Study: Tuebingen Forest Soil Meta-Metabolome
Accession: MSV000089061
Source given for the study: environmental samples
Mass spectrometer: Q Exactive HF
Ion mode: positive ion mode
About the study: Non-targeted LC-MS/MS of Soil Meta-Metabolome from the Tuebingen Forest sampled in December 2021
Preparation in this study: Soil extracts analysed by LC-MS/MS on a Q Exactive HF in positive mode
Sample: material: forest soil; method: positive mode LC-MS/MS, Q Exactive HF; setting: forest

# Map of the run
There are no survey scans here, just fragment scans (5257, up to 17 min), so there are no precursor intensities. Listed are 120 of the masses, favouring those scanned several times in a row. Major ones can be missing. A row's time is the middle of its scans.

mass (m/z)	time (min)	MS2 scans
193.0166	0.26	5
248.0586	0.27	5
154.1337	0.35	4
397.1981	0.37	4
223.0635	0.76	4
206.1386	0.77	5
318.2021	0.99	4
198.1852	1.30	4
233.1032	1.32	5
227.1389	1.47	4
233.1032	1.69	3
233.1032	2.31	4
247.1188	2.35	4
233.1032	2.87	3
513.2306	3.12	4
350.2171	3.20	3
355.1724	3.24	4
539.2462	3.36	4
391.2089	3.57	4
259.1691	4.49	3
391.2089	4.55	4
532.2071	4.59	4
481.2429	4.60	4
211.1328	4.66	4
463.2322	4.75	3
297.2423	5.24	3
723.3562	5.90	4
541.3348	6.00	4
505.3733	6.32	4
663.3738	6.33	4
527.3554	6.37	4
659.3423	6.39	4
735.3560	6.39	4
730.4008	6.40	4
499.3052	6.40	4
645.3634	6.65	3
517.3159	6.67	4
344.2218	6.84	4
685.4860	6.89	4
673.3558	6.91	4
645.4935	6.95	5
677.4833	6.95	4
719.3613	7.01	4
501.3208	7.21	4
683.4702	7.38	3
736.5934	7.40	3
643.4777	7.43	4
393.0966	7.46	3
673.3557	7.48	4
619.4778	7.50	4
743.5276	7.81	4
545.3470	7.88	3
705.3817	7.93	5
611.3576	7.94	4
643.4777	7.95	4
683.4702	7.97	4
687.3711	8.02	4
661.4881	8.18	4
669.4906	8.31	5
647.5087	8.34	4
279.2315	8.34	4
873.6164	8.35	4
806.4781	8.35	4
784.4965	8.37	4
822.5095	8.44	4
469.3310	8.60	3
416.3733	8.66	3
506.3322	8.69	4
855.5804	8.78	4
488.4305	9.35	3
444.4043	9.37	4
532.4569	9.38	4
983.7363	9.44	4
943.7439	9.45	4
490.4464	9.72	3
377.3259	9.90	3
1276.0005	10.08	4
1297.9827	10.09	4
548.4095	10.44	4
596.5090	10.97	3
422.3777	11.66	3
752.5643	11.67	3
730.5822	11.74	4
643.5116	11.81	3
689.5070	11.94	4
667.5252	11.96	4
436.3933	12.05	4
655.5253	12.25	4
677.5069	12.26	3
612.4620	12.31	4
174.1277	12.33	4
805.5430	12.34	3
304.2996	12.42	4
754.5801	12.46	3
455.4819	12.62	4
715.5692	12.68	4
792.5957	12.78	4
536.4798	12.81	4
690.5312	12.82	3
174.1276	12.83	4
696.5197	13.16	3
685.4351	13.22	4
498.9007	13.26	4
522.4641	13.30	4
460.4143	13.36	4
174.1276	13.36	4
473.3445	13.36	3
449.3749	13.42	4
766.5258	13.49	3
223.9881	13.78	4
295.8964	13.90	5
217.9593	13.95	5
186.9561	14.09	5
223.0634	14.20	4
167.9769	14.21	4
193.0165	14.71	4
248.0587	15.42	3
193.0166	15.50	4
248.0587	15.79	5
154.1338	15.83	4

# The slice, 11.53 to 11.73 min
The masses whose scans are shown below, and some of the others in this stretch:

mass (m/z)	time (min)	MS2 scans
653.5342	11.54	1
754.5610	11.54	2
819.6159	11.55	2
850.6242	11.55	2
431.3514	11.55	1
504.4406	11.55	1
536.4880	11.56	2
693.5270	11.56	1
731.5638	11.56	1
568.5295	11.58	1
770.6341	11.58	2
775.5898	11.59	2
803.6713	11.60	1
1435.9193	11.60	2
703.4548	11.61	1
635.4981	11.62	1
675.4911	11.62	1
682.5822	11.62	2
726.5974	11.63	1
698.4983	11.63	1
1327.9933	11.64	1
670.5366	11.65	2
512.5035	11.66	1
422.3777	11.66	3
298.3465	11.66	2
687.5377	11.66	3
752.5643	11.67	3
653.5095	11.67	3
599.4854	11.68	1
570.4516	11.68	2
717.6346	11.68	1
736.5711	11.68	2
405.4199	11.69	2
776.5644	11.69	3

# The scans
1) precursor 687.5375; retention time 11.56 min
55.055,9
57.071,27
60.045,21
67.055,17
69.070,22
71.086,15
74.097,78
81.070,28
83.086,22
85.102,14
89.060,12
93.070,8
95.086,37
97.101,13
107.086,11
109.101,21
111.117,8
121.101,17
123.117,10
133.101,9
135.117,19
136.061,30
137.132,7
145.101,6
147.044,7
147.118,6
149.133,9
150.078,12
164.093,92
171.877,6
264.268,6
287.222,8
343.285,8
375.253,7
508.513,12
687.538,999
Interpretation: Ion C37H76NaO9+, likely [M+Na]+ of C37H76O9; structure open. (p = 0.87). Likely class: Organooxygen compounds. Another ion of the same compound would help confirm this.
Annotated peaks:
  55.055: C4H7+
  57.071: C4H9+
  67.055: C5H7+
  69.070: C5H9+
  71.086: C5H11+
  81.070: C6H9+
  83.086: C6H11+
  85.102: C6H13+
  93.070: C7H9+
  95.086: C7H11+
  97.101: C7H13+
  107.086: C8H11+
  109.101: C8H13+
  111.117: C8H15+
  137.132: C10H17+
  147.044: C9H7O2+
  149.133: C11H17+
  287.222: C16H31O4+
  343.285: C20H39O4+
  687.538: C37H76NaO9+ precursor

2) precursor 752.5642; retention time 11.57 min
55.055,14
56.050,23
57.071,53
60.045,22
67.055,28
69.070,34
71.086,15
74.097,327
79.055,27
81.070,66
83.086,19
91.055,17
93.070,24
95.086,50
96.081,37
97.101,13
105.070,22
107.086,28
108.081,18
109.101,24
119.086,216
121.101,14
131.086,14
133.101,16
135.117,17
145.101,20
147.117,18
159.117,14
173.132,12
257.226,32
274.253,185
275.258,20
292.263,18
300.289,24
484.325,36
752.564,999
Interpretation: Likely the lipid HexCer 35:1;O3 (C41H79NO9, [M+Na]+). Another ion of the same compound would help confirm this. (p = 0.84).
Annotated peaks:
  55.055: C4H7+
  56.050: C3H6N+
  57.071: C4H9+
  60.045: C2H6NO+
  67.055: C5H7+
  69.070: C5H9+
  71.086: C5H11+
  74.097: C4H12N+
  79.055: C6H7+
  81.070: C6H9+
  83.086: C6H11+
  91.055: C7H7+
  93.070: C7H9+
  95.086: C7H11+
  96.081: C6H10N+
  105.070: C8H9+
  107.086: C8H11+
  108.081: C7H10N+
  109.101: C8H13+
  119.086: C9H11+
  257.226: C19H29+
  274.253: C19H32N+
  292.263: C19H34NO+
  300.289: C18H38NO2+
  484.325: C24H47NNaO7+
  752.564: C41H79NNaO9+ precursor

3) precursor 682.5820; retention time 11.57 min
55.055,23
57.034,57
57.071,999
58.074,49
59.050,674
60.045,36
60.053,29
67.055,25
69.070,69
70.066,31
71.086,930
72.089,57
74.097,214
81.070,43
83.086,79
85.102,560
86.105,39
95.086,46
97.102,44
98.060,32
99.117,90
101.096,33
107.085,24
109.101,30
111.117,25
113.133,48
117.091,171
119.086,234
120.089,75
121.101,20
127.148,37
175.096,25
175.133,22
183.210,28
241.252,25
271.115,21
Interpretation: Elutes with scan 1, and the two masses fit one molecule, C37H76O9, as [M+Na]+ there and [M+NH4]+ here. That would make the ion C37H80NO9+.
Annotated peaks:
  57.034: C3H5O+
  57.071: C4H9+
  59.050: C3H7O+
  69.070: C5H9+
  71.086: C5H11+
  81.070: C6H9+
  83.086: C6H11+
  85.102: C6H13+
  95.086: C7H11+
  97.102: C7H13+
  99.117: C7H15+
  113.133: C8H17+
  117.091: C6H13O2+
  119.086: C9H11+

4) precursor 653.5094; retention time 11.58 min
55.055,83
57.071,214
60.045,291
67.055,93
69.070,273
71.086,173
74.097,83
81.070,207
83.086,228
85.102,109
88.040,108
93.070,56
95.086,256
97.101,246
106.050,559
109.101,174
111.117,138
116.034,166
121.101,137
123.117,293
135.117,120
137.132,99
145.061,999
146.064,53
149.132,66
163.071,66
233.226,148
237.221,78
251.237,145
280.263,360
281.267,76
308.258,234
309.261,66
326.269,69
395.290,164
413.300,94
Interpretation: [M+H]+ of C37H68N2O7; a weak lead is CCCCCC=CCCCCCCCC(=O)OC(CCCCCCCC)CCCCCCCC(=O)NCC(=O)NC(CO)C(=O)O or something close to it. (p = 0.52). Likely class: Carboxylic acids and derivatives.
Annotated peaks:
  55.055: C4H7+
  57.071: C4H9+
  60.045: C2H6NO+
  67.055: C5H7+
  69.070: C5H9+
  71.086: C5H11+
  74.097: C4H12N+
  81.070: C6H9+
  83.086: C6H11+
  85.102: C6H13+
  88.040: C3H6NO2+
  93.070: C7H9+
  95.086: C7H11+
  97.101: C7H13+
  106.050: C3H8NO3+
  109.101: C8H13+
  111.117: C8H15+
  116.034: C4H6NO3+
  137.132: C10H17+
  145.061: C5H9N2O3+
  149.132: C11H17+
  163.071: C5H11N2O4+
  233.226: C17H29+
  237.221: C16H29O+
  251.237: C17H31O+
  280.263: C18H34NO+
  308.258: C19H34NO2+
  326.269: C19H36NO3+
  395.290: C22H39N2O4+

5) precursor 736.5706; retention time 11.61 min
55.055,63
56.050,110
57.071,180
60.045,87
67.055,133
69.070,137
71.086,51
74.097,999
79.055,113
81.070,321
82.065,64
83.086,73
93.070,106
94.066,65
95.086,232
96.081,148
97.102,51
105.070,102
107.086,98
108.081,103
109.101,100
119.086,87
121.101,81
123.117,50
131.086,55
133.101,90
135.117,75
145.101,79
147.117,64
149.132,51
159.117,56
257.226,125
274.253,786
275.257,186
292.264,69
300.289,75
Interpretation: Ion C43H78NO8+, likely [M+H]+ of C43H77NO8; structure open. This scan alone may not settle the call. (p = 0.82).
Annotated peaks:
  55.055: C4H7+
  56.050: C3H6N+
  57.071: C4H9+
  60.045: C2H6NO+
  67.055: C5H7+
  69.070: C5H9+
  71.086: C5H11+
  74.097: C4H12N+
  79.055: C6H7+
  81.070: C6H9+
  82.065: C5H8N+
  83.086: C6H11+
  93.070: C7H9+
  94.066: C6H8N+
  95.086: C7H11+
  96.081: C6H10N+
  97.102: C7H13+
  105.070: C8H9+
  107.086: C8H11+
  108.081: C7H10N+
  109.101: C8H13+
  119.086: C9H11+
  149.132: C11H17+
  257.226: C19H29+
  274.253: C19H32N+
  292.264: C19H34NO+
  300.289: C18H38NO2+

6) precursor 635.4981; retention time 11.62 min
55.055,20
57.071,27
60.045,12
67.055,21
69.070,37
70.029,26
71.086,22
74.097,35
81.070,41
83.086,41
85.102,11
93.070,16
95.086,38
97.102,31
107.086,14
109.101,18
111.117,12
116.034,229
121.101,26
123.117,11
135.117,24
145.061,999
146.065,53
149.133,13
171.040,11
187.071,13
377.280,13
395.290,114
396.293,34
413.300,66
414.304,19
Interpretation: Best ion formula, uncertain: C37H67N2O6+. (p = 0.55).
Annotated peaks:
  81.070: C6H9+
  83.086: C6H11+
  116.034: C4H6NO3+
  145.061: C5H9N2O3+
  395.290: C22H39N2O4+
  413.300: C22H41N2O5+

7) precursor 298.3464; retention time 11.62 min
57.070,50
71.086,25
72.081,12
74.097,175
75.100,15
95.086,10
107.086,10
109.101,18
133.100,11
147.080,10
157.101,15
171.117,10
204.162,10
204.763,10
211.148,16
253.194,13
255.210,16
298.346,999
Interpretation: Composition C20H44N+; not identified further. (p = 1.00). Likely class: Organonitrogen compounds.
Annotated peaks:
  57.070: C4H9+
  71.086: C5H11+
  72.081: C4H10N+
  74.097: C4H12N+
  298.346: C20H44N+ precursor

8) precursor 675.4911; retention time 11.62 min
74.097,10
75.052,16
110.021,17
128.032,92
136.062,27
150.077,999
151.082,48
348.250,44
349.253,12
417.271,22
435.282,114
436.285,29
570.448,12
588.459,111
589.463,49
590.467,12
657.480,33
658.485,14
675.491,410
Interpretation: Appears at about the same time as scan 4, and the two masses fit one molecule, C37H68N2O7, as [M+H]+ there and [M+Na]+ here. [M+Na]+ of C37H68N2O7; a weak lead is CCCCCC=CCCCCCCCC(=O)OC(CCCCCCCC)CCCCCCCC(=O)NCC(=O)NC(CO)C(=O)O or something close to it. (p = 0.52). Likely class: Carboxylic acids and derivatives. Another ion of the same compound would help confirm this.
Annotated peaks:
  128.032: C3H7NNaO3+
  435.282: C22H40N2NaO5+
  588.459: C34H63NNaO5+
  675.491: C37H68N2NaO7+ precursor

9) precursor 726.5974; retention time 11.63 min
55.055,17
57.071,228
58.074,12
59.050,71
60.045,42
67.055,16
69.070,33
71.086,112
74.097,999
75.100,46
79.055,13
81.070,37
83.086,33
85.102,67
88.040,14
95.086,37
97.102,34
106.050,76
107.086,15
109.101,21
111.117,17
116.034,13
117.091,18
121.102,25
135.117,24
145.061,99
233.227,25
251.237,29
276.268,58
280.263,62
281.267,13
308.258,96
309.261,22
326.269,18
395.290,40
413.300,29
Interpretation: Low-mass fragments fit 145.061 C5H9N2O3+, 106.050 C3H8NO3+, 85.102 C6H13+, 74.097 C4H12N+.

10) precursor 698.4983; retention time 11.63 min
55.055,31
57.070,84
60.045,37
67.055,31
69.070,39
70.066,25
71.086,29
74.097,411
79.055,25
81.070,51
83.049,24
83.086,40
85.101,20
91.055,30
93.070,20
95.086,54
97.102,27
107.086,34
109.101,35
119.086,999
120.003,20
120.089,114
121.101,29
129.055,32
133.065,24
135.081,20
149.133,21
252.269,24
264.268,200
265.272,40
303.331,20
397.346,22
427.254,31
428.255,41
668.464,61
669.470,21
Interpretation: Tentative formulas, best first: C42H68NO7+, score 0.72. If right, neutral C42H67NO7, [M+H]+. If C42H68NO7+: fragment formulas: 264.268 C18H34N+, 119.086 C9H11+, 95.086 C7H11+, 83.086 C6H11+, 81.070 C6H9+, 74.097 C4H12N+, 57.070 C4H9+.

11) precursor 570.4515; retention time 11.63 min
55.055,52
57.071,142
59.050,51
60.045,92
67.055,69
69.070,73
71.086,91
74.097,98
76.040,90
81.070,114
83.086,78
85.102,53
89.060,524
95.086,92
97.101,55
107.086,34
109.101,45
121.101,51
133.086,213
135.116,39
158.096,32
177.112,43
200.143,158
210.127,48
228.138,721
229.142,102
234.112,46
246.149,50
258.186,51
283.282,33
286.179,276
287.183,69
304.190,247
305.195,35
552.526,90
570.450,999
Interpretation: Low-mass fragments fit 109.101 C8H13+, 97.101 C7H13+, 95.086 C7H11+, 89.060 C4H9O2+, 85.102 C6H13+, 76.040 C2H6NO2+, 69.070 C5H9+, 67.055 C5H7+. Commonly read as 89.060 (polyethylene glycol unit), though other structures fit.

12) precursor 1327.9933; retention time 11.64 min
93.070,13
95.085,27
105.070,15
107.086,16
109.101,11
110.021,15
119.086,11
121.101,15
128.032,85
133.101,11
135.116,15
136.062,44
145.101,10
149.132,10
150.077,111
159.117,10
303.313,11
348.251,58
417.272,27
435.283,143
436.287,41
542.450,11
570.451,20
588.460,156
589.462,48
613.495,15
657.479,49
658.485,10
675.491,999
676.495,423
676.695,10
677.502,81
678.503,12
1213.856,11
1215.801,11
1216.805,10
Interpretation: Elutes with scan 4, and together they fit one molecule, C37H68N2O7, as [M+H]+ there and [2M+Na]+ here. That would make the ion C74H136N4NaO14+.

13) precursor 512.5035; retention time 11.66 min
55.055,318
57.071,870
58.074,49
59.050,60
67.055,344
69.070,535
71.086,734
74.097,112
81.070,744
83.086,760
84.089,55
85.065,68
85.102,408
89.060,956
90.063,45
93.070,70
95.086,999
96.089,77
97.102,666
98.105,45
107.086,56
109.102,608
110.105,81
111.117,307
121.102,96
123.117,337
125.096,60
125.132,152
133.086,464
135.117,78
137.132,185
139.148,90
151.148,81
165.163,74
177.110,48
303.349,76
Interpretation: Best ion formula, uncertain: C32H66NO3+. (p = 0.83).
Annotated peaks:
  55.055: C4H7+
  57.071: C4H9+
  59.050: C3H7O+
  67.055: C5H7+
  69.070: C5H9+
  71.086: C5H11+
  81.070: C6H9+
  83.086: C6H11+
  85.065: C5H9O+
  85.102: C6H13+
  93.070: C7H9+
  95.086: C7H11+
  97.102: C7H13+
  107.086: C8H11+
  109.102: C8H13+
  111.117: C8H15+
  125.096: C8H13O+
  125.132: C9H17+
  137.132: C10H17+
  139.148: C10H19+
  151.148: C11H19+

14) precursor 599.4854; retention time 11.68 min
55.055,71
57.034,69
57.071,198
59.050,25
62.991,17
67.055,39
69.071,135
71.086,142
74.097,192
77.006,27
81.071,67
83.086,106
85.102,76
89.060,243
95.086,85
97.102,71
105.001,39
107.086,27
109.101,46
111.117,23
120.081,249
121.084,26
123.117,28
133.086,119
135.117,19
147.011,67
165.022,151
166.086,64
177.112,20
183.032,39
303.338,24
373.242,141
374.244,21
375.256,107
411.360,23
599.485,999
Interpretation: Best ion formula, uncertain: C38H64NO4+. The selected precursor is its M+1 isotope peak. (p = 0.81)

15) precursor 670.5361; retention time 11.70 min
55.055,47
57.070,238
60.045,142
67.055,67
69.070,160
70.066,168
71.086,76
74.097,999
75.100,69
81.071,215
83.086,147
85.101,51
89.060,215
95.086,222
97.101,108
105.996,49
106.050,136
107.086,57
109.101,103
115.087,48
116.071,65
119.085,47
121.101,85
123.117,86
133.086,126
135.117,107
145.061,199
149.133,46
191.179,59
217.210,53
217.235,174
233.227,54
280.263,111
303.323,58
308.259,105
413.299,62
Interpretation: Elutes with scan 4, and together they fit one molecule, C37H68N2O7, as [M+H]+ there and [M+NH4]+ here. That would make the ion C37H72N3O7+.
Annotated peaks:
  55.055: C4H7+
  57.070: C4H9+
  60.045: C2H6NO+
  67.055: C5H7+
  69.070: C5H9+
  70.066: C4H8N+
  71.086: C5H11+
  74.097: C4H12N+
  81.071: C6H9+
  83.086: C6H11+
  85.101: C6H13+
  95.086: C7H11+
  97.101: C7H13+
  106.050: C3H8NO3+
  107.086: C8H11+
  109.101: C8H13+
  115.087: C5H11N2O+
  116.071: C5H10NO2+
  119.085: C9H11+
  145.061: C5H9N2O3+
  149.133: C11H17+
  191.179: C14H23+
  233.227: C17H29+
  308.259: C19H34NO2+
Structure candidates for C37H68N2O7 [M+NH4]+, most likely first:
  CC(C)CCCCCCCC=CCCC(=O)OC(CCCCCCCCCCCC(C)C)CC(=O)NCC(=O)NC(CO)C(=O)O (0.20)
  CCCCCC=CCCCCCCCC(=O)OC(CCCCCCCC)CCCCCCCC(=O)NCC(=O)NC(CO)C(=O)O (0.14)
  not listed (0.66)

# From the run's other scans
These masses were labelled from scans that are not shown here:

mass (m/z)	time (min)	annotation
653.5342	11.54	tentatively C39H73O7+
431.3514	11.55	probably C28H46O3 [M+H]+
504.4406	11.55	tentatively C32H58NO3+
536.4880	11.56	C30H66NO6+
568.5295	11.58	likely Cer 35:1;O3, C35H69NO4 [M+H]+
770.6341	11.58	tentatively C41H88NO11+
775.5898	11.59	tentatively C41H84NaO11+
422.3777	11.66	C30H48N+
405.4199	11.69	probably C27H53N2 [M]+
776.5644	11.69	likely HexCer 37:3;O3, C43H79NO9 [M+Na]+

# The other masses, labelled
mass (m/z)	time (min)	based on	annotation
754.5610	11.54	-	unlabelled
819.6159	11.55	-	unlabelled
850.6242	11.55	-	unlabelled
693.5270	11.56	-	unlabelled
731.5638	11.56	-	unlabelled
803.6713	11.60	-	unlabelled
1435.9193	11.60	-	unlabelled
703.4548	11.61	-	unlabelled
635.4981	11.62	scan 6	tentatively C37H67N2O6+
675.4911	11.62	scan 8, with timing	probably [M+Na]+ of the molecule that gives 653.5095 (C37H68N2O7)
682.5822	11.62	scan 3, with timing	probably [M+NH4]+ of the molecule that gives 687.5377 (C37H76O9)
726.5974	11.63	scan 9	unlabelled
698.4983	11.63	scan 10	unlabelled
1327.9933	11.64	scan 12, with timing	probably [2M+Na]+ of the molecule that gives 653.5095 (C37H68N2O7)
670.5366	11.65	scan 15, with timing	probably [M+NH4]+ of the molecule that gives 653.5095 (C37H68N2O7)
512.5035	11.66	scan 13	tentatively C32H66NO3+
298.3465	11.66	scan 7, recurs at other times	C20H44N+ (perhaps background, or a peak's tail)
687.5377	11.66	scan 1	probably C37H76O9 [M+Na]+
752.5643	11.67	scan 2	likely HexCer 35:1;O3, C41H79NO9 [M+Na]+
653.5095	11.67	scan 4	tentatively CCCCCC=CCCCCCCCC(=O)OC(CCCCCCCC)CCCCCCCC(=O)NCC(=O)NC(CO)C(=O)O or an isomer, C37H68N2O7 [M+H]+
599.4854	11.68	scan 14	perhaps an isotope peak of C38H64NO4+
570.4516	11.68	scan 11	unlabelled
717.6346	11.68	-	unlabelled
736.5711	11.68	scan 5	probably C43H77NO8 [M+H]+

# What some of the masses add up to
- At 11.66 min, 2 masses probably come from one molecule, C37H76O9: 687.5377 [M+Na]+ and 682.5822 [M+NH4]+.
- At 11.67 min, 4 masses probably come from one molecule, tentatively CCCCCC=CCCCCCCCC(=O)OC(CCCCCCCC)CCCCCCCC(=O)NCC(=O)NC(CO)C(=O)O or an isomer (C37H68N2O7): 653.5095 [M+H]+, 675.4911 [M+Na]+, 670.5366 [M+NH4]+ and 1327.9933 [2M+Na]+.